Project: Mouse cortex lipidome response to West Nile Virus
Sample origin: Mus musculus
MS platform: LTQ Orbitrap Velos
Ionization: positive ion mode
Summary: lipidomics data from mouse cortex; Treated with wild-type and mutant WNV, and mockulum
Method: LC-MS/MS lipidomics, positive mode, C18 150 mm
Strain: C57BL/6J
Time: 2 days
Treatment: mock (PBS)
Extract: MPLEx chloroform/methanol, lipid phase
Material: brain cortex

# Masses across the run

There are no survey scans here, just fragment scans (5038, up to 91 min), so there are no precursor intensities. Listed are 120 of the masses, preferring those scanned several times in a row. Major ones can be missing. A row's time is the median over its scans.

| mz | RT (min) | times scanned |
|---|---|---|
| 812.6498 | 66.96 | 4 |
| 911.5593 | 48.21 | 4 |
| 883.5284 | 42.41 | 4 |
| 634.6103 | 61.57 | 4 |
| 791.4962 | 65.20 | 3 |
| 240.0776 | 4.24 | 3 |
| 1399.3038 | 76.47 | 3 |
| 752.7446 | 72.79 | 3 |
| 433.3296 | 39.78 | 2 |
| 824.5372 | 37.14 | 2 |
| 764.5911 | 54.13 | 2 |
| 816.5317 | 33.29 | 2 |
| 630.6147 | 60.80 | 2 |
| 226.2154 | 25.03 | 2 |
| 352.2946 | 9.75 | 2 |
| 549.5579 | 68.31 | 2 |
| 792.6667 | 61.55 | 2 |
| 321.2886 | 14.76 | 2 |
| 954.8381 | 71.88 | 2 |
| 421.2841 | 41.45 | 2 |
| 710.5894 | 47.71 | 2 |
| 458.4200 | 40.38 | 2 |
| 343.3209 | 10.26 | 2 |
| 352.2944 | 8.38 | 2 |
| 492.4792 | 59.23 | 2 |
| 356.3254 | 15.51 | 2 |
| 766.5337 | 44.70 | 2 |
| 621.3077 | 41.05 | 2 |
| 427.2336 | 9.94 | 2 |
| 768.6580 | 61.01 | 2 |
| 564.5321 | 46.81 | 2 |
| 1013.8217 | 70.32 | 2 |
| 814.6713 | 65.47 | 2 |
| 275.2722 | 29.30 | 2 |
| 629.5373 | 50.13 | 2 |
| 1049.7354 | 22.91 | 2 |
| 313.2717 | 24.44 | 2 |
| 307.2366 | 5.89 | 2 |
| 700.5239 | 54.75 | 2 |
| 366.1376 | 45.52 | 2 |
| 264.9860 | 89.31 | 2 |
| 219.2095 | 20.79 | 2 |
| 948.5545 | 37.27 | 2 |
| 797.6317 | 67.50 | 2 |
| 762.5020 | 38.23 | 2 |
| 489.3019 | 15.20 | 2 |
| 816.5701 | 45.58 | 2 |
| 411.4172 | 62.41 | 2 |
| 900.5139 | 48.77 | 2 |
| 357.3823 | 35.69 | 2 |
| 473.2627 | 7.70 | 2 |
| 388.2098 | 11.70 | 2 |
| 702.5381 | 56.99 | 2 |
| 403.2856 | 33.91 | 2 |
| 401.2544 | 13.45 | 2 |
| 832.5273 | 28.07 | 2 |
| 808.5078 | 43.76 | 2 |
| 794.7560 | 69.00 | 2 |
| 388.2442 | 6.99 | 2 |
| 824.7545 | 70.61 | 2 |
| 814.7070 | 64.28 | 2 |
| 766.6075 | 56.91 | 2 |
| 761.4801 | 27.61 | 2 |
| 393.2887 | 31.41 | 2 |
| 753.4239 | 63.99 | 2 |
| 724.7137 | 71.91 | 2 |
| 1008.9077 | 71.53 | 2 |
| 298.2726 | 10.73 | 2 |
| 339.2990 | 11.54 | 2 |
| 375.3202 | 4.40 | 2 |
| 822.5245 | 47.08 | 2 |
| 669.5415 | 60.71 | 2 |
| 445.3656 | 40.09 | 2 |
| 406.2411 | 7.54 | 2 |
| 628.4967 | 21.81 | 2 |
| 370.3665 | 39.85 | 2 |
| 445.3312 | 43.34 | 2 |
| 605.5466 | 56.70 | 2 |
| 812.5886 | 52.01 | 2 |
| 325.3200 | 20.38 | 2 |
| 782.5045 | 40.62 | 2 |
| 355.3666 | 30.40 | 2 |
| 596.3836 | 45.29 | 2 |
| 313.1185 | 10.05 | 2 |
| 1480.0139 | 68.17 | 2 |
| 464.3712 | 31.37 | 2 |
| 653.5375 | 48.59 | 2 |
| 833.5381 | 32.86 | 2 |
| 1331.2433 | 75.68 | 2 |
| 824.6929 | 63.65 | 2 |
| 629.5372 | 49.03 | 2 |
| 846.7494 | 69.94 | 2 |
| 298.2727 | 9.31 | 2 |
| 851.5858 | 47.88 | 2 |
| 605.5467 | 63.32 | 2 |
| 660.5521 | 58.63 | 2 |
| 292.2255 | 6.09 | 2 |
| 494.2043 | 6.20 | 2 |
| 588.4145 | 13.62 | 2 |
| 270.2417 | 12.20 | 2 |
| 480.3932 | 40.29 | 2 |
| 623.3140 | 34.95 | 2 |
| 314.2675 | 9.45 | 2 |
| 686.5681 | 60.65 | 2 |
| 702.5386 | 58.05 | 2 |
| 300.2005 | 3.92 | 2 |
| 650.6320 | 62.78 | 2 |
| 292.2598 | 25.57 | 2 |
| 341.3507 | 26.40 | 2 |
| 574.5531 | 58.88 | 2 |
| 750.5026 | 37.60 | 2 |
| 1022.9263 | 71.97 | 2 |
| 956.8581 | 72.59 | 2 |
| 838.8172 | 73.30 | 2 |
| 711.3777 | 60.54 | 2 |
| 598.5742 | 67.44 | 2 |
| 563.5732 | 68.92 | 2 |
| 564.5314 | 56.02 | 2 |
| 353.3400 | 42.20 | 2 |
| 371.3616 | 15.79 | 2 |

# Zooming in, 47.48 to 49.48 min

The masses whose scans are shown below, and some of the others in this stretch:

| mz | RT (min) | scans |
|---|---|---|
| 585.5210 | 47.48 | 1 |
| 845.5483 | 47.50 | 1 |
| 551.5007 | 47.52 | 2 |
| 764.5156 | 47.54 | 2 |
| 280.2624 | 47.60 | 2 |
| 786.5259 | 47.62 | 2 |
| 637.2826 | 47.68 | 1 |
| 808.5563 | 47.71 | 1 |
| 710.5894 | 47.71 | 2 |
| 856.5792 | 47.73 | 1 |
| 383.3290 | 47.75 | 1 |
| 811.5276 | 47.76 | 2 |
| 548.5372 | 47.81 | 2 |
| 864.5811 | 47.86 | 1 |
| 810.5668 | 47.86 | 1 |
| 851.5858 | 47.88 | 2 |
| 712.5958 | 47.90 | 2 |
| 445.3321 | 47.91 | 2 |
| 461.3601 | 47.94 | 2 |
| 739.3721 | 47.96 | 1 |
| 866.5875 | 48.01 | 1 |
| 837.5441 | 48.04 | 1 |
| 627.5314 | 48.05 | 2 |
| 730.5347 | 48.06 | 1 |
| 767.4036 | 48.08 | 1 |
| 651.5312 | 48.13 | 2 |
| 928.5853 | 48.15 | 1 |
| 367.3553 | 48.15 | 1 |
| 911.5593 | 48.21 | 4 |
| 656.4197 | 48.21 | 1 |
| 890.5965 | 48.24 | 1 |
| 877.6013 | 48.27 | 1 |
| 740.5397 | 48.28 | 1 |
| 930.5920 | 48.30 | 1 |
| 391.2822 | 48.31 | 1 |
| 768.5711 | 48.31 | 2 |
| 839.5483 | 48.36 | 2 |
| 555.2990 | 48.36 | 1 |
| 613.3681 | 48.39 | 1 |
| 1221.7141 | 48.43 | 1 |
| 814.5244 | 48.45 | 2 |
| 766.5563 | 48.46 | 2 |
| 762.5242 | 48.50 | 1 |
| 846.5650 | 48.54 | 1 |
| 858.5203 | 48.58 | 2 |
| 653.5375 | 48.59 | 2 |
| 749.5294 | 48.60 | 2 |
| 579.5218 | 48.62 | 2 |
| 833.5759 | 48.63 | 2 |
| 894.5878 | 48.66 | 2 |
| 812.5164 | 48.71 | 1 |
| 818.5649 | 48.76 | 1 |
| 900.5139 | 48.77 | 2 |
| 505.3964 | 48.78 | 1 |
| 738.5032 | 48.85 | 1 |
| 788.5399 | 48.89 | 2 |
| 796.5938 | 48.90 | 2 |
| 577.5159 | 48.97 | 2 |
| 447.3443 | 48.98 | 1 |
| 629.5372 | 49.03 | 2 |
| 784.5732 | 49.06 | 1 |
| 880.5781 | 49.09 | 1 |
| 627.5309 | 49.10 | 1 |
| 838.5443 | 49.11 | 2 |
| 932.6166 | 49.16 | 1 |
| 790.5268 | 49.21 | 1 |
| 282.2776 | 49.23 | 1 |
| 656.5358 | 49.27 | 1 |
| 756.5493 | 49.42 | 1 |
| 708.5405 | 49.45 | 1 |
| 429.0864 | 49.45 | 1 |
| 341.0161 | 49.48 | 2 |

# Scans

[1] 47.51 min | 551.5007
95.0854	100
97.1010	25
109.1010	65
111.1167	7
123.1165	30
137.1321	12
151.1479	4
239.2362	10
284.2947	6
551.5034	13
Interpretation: Ion formula C35H67O4+; adduct and structure open. Estimated probability 1.00. Class: Glycerolipids.
Peak formulas, by exact mass: 551.5034 = C35H67O4+ (precursor); 239.2362 = C16H31O+; 151.1479 = C11H19+; 137.1321 = C10H17+; 123.1165 = C9H15+; 111.1167 = C8H15+; 109.1010 = C8H13+; 97.1010 = C7H13+; 95.0854 = C7H11+

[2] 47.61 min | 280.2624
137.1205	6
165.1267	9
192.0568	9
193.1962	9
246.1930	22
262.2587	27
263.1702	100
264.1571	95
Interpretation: Ion formula C18H34NO+; adduct and structure open. This scan alone may not settle the call. Some main peaks are unassigned, so the spectrum may be mixed.

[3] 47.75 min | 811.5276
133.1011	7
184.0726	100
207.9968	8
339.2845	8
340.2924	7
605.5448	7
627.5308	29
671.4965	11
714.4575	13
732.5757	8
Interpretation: Ion formula probably C44H77NO10P+. The selected precursor is its M+1 isotope peak. Estimated probability 0.52.

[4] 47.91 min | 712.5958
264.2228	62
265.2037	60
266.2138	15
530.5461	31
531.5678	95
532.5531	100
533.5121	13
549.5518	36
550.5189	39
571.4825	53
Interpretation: Ion formula probably C42H80NO7+. The selected precursor is its M+2 isotope peak.

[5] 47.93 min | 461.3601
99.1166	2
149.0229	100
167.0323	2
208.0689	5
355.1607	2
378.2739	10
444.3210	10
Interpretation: Likely formula C29H48O4 ([M+H]+, ion C29H49O4+). Estimated probability 0.94. Class: Benzene and substituted derivatives.
Peak formulas, by exact mass: 378.2739 = C23H38O4+•; 149.0229 = C8H5O3+
Possible structures for C29H48O4 [M+H]+ (probability): 1-O-decyl 2-O-undecyl benzene-1,2-dicarboxylate, CCCCCCCCCCCOC(=O)c1ccccc1C(=O)OCCCCCCCCCC 16%; CCCCCCCCCCCCCCOC(=O)c1ccccc1C(=O)OC(C(C)C)C(C)C 11%; 2-O-heptan-2-yl 1-O-tetradecyl benzene-1,2-dicarboxylate, CCCCCCCCCCCCCCOC(=O)c1ccccc1C(=O)OC(C)CCCCC 9%; CCCCCCCCCCCCCCOC(=O)c1ccccc1C(=O)OC(C)CCC(C)C 5%; 1-O-octyl 2-O-tridecyl benzene-1,2-dicarboxylate, CCCCCCCCCCCCCOC(=O)c1ccccc1C(=O)OCCCCCCCC 4%; none of these 55%

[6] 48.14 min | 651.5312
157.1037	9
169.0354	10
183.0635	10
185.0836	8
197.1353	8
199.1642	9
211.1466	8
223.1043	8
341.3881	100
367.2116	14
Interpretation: Ion formula C43H71O4+; adduct and structure open. This scan alone may not settle the call. Some main peaks are unassigned, so the spectrum may be mixed.

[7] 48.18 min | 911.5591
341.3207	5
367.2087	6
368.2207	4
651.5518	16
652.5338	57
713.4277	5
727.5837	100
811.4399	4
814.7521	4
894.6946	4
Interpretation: Likely the lipid PI 40:6 (C49H83O13P, [M+H]+). This scan alone may not settle the call. Estimated probability 0.74.
Peak formulas, by exact mass: 727.5837 = C46H79O6+ (C3H5O7P lost); 651.5518 = C40H75O6+; 341.3207 = C25H41+

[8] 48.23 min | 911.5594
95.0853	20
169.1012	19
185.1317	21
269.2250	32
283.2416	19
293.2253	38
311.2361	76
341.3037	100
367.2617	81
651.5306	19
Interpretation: Likely formula C49H83O13P ([M+H]+, ion C49H84O13P+). Estimated probability 0.90. Class: Glycerophospholipids.
Peak formulas, by exact mass: 367.2617 = C25H35O2+; 341.3037 = C21H41O3+; 311.2361 = C22H31O+; 293.2253 = C22H29+; 283.2416 = C21H31+; 269.2250 = C20H29+; 185.1317 = C14H17+; 169.1012 = C13H13+; 95.0853 = C7H11+

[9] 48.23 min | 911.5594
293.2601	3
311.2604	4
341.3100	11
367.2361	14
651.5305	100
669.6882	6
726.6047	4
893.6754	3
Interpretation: Likely the lipid PI 40:6 (C49H83O13P, [M+H]+). Estimated probability 0.80.

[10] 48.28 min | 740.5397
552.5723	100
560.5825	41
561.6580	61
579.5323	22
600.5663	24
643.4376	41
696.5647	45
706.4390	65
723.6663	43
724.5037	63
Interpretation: Ion formula probably C38H79NO10P+. Some main peaks are unassigned, so the spectrum may be mixed.

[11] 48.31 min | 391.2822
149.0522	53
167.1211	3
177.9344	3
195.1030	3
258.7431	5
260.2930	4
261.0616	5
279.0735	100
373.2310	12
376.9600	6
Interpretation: Ion formula probably C24H39O4+. This scan alone may not settle the call. Some main peaks are unassigned, so the spectrum may be mixed.

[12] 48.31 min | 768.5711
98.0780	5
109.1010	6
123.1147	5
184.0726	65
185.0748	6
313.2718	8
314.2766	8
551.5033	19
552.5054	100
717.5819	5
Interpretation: Ion formula probably C40H83NO10P+.

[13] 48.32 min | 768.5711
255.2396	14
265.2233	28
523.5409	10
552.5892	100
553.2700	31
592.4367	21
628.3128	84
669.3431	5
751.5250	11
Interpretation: Ion formula probably C40H83NO10P+. Some main peaks are unassigned, so the spectrum may be mixed.

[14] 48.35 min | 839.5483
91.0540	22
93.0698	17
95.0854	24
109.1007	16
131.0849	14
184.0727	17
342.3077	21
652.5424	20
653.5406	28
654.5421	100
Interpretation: Fragments with one fitting formula: 131.0849 C10H11+, 109.1007 C8H13+, 95.0854 C7H11+, 93.0698 C7H9+, 91.0540 C7H7+.

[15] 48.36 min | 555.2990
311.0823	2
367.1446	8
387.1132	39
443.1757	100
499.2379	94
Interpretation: Likely formula C36H43O3P ([M+H]+, ion C36H44O3P+). Estimated probability 0.86. Class: Benzene and substituted derivatives.
Peak formulas, by exact mass: 499.2379 = C32H36O3P+ (C4H8 lost); 443.1757 = C28H28O3P+ (C8H16 lost); 387.1132 = C24H20O3P+ (C12H24 lost); 367.1446 = C22H24O3P+ (C14H20 lost)

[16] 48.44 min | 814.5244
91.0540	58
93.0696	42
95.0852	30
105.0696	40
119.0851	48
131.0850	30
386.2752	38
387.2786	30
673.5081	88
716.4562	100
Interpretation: Ion formula probably C47H75NO8P+. Estimated probability 0.89. Class: Glycerophospholipids. The selected precursor is its M+2 isotope peak.

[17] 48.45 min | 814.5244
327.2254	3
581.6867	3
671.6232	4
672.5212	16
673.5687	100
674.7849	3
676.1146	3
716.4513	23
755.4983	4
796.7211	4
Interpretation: Ion formula probably C47H75NO8P+. The selected precursor is its M+2 isotope peak.

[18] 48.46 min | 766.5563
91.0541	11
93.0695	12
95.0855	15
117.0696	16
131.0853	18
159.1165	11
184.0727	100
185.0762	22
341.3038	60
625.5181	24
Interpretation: Ion formula probably C40H81NO10P+. Another ion of the same compound would help confirm this. Estimated probability 0.59.
Peak formulas, by exact mass: 341.3038 = C21H41O3+; 184.0727 = C5H15NO4P+; 159.1165 = C12H15+; 131.0853 = C10H11+; 117.0696 = C9H9+; 95.0855 = C7H11+; 93.0695 = C7H9+; 91.0541 = C7H7+

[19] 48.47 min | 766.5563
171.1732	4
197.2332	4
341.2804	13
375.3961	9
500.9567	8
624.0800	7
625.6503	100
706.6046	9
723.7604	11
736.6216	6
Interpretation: Ion formula probably C40H81NO10P+. This scan alone may not settle the call. Some main peaks are unassigned, so the spectrum may be mixed.

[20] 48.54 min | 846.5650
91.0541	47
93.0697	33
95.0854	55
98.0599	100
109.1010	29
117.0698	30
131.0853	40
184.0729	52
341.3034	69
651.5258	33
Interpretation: Fragments with one fitting formula: 131.0853 C10H11+, 117.0698 C9H9+, 109.1010 C8H13+, 98.0599 C5H8NO+, 95.0854 C7H11+, 93.0697 C7H9+, 91.0541 C7H7+.

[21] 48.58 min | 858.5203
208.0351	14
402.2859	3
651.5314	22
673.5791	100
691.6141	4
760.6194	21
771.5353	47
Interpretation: Ion formula C46H78NNaO10P+; adduct and structure open. This scan alone may not settle the call.

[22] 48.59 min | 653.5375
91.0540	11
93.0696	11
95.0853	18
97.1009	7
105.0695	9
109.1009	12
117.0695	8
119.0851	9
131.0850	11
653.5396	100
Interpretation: Fragments with one fitting formula: 131.0850 C10H11+, 119.0851 C9H11+, 117.0695 C9H9+, 109.1009 C8H13+, 105.0695 C8H9+, 97.1009 C7H13+, 95.0853 C7H11+, 93.0696 C7H9+, 91.0540 C7H7+.

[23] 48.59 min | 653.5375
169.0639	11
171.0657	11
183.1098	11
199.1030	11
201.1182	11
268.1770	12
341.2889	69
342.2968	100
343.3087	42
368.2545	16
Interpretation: Ion formula probably C43H71O4+. The selected precursor is its M+2 isotope peak.

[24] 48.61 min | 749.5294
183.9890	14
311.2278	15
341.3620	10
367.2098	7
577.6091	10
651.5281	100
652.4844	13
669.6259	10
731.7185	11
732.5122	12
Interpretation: Ion formula probably C40H78O10P+.
Peak formulas, by exact mass: 651.5281 = C36H76O7P+ (C4H2O3 lost); 367.2098 = C20H31O6+

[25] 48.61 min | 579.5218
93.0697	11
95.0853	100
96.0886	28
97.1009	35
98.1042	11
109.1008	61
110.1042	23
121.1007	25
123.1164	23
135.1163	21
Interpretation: Fragments with one fitting formula: 135.1163 C10H15+, 123.1164 C9H15+, 121.1007 C9H13+, 109.1008 C8H13+, 97.1009 C7H13+, 95.0853 C7H11+, 93.0697 C7H9+. Formula candidates: C39H67N2O+ 0.19.

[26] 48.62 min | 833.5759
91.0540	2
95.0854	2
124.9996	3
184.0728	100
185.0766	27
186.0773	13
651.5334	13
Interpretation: Tentatively the lipid PE 42:8 (C47H78NO8P, [M+NH4]+). This scan alone may not settle the call. Estimated probability 0.66.
Peak formulas, by exact mass: 184.0728 = C5H15NO4P+

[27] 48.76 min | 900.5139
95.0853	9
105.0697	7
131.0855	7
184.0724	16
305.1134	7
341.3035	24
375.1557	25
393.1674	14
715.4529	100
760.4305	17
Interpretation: Fragments with one fitting formula: 131.0855 C10H11+, 105.0697 C8H9+, 95.0853 C7H11+.

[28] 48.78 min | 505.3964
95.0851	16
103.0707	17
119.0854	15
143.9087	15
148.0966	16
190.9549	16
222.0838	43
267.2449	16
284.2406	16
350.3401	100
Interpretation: Fragments with one fitting formula: 148.0966 C6H14NO3+, 119.0854 C9H11+, 95.0851 C7H11+.

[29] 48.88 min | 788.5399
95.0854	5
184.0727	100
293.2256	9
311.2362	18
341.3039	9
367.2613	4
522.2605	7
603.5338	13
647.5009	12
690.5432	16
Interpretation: Tentatively the lipid PS 36:2 (C42H78NO10P, [M+H]+). Estimated probability 0.56.
Peak formulas, by exact mass: 690.5432 = C38H77NO7P+ (C4H2O3 lost); 647.5009 = C36H72O7P+ (C6H7NO3 lost); 603.5338 = C39H71O4+ (C3H8NO6P lost); 341.3039 = C21H41O3+; 311.2362 = C22H31O+; 293.2256 = C22H29+; 184.0727 = C5H15NO4P+; 95.0854 = C7H11+

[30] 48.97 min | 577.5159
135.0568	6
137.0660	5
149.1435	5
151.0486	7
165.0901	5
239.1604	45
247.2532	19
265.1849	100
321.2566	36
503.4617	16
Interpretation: Ion formula C37H69O4+; adduct and structure open. This scan alone may not settle the call.

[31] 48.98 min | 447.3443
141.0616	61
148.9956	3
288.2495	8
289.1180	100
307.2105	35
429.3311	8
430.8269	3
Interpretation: Ion formula probably C28H47O4+. Some main peaks are unassigned, so the spectrum may be mixed.

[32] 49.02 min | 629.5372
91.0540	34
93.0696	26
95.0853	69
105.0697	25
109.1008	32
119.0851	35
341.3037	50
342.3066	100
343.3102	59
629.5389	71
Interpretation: Fragments with one fitting formula: 119.0851 C9H11+, 109.1008 C8H13+, 105.0697 C8H9+, 95.0853 C7H11+, 93.0696 C7H9+, 91.0540 C7H7+.

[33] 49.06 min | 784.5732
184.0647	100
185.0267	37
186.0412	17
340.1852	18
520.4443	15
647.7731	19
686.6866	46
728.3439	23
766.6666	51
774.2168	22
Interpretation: Ion formula probably C44H81NO8P+. The selected precursor is its M+2 isotope peak.

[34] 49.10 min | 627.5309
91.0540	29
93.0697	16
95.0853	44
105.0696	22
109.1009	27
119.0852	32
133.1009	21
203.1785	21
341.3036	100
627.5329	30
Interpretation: Ion formula probably C41H71O4+.
Peak formulas, by exact mass: 627.5329 = C41H71O4+ (precursor); 341.3036 = C21H41O3+; 203.1785 = C15H23+; 133.1009 = C10H13+; 119.0852 = C9H11+; 109.1009 = C8H13+; 105.0696 = C8H9+; 95.0853 = C7H11+; 93.0697 = C7H9+; 91.0540 = C7H7+

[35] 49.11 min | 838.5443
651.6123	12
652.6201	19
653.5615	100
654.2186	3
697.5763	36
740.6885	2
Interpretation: Ion formula probably C46H79NO10P+. The selected precursor is its M+2 isotope peak.

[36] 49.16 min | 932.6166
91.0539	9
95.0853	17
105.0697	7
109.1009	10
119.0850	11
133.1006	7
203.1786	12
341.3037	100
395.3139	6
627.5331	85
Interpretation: Fragments with one fitting formula: 133.1006 C10H13+, 119.0850 C9H11+, 109.1009 C8H13+, 105.0697 C8H9+, 95.0853 C7H11+, 91.0539 C7H7+.

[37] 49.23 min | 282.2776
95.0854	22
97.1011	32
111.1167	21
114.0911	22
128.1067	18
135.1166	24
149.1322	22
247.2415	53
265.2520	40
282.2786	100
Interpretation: Tentatively the lipid FA 18:1 amide (C18H35NO, [M+H]+). Estimated probability 0.53.
Peak formulas, by exact mass: 282.2786 = C18H36NO+ (precursor); 265.2520 = C18H33O+ (NH3 lost); 247.2415 = C18H31+ (H2O + NH3 lost); 149.1322 = C11H17+; 135.1166 = C10H15+; 128.1067 = C7H14NO+ (C11H22 lost); 114.0911 = C6H12NO+ (C12H24 lost); 111.1167 = C8H15+ (C10H21NO lost); 97.1011 = C7H13+ (C11H23NO lost); 95.0854 = C7H11+ (C11H25NO lost)

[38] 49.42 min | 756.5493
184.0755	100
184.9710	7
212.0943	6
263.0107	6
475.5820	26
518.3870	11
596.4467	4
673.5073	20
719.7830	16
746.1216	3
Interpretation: Likely the lipid PC 34:3 (C42H78NO8P, [M+H]+). Estimated probability 0.80.
Peak formulas, by exact mass: 518.3870 = C32H55O3P+•; 263.0107 = C12H8O5P+; 184.0755 = C12H10NO+

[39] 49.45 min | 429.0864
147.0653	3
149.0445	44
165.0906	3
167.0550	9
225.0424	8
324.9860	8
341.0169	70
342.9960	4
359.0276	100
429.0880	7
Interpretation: Likely siloxane background ion. Estimated probability 0.95.

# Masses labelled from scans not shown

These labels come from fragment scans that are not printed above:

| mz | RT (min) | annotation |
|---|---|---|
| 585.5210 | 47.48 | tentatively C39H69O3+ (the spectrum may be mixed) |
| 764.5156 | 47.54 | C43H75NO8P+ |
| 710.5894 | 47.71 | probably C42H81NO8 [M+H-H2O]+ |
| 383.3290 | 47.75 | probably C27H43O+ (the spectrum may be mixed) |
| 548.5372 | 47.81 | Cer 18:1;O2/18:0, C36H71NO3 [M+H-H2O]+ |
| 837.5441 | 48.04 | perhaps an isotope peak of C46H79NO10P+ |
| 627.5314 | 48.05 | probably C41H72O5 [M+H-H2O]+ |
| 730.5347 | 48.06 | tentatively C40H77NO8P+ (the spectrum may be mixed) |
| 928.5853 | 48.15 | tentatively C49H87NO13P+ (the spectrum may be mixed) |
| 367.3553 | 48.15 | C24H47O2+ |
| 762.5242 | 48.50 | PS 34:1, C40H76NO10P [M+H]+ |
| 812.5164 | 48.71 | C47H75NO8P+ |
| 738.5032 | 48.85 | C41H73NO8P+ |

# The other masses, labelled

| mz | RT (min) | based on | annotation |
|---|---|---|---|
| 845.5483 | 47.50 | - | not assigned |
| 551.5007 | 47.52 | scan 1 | C35H67O4+ |
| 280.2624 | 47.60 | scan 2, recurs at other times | probably C18H34NO+ (the spectrum may be mixed) (perhaps background, or a peak's tail) |
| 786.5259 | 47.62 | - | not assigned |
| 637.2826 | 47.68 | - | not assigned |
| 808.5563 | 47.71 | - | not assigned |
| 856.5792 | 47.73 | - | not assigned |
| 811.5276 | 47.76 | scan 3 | perhaps an isotope peak of C44H77NO10P+ |
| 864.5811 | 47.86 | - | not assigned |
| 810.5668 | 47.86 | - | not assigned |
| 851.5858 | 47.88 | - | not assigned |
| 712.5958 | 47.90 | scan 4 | perhaps an isotope peak of C42H80NO7+ |
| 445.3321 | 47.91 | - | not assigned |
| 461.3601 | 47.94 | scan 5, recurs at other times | probably C29H48O4 [M+H]+ (perhaps background, or a peak's tail) |
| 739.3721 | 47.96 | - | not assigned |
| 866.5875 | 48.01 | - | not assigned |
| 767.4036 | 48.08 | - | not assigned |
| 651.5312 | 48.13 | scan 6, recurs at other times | probably C43H71O4+ (the spectrum may be mixed) (perhaps background, or a peak's tail) |
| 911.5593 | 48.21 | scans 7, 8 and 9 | likely PI 40:6, C49H83O13P [M+H]+ |
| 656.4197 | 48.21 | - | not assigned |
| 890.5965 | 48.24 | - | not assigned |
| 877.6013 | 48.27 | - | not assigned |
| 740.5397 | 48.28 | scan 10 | tentatively C38H79NO10P+ (the spectrum may be mixed) |
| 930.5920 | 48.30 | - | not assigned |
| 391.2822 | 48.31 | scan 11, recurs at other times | tentatively C24H39O4+ (the spectrum may be mixed) (perhaps background, or a peak's tail) |
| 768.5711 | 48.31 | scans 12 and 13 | tentatively C40H83NO10P+ |
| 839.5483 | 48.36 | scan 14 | not assigned |
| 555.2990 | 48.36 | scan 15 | probably C36H43O3P [M+H]+ |
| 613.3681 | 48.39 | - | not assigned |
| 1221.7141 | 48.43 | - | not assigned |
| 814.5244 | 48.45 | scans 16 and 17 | perhaps an isotope peak of C47H75NO8P+ |
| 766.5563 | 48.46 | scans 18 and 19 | tentatively C40H81NO10P+ |
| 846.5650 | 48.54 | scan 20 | not assigned |
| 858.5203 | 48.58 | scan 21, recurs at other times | probably C46H78NNaO10P+ (perhaps background, or a peak's tail) |
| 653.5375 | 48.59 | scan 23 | perhaps an isotope peak of C43H71O4+ |
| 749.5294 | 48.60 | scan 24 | tentatively C40H78O10P+ |
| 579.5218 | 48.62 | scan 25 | not assigned |
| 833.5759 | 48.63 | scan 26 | tentatively PE 42:8, C47H78NO8P [M+NH4]+ |
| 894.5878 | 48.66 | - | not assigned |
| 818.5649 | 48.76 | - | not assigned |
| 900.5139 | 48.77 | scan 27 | not assigned |
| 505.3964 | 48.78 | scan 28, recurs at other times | not assigned (perhaps background, or a peak's tail) |
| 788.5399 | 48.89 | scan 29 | tentatively PS 36:2, C42H78NO10P [M+H]+ |
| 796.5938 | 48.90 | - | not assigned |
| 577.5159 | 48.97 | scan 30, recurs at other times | probably C37H69O4+ (perhaps background, or a peak's tail) |
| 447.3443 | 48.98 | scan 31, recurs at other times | tentatively C28H47O4+ (the spectrum may be mixed) (perhaps background, or a peak's tail) |
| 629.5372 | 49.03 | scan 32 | not assigned |
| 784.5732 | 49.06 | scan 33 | perhaps an isotope peak of C44H81NO8P+ |
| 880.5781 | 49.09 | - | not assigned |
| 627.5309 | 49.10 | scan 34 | tentatively C41H71O4+ |
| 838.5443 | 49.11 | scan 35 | perhaps an isotope peak of C46H79NO10P+ |
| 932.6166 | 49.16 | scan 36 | not assigned |
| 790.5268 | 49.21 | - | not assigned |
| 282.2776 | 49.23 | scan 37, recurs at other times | tentatively FA 18:1 amide, C18H35NO [M+H]+, usually a lab contaminant (perhaps background, or a peak's tail) |
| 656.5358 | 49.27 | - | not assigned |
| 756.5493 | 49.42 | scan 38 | likely PC 34:3, C42H78NO8P [M+H]+ |
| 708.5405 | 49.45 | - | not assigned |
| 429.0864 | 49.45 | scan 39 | probably a siloxane background ion |
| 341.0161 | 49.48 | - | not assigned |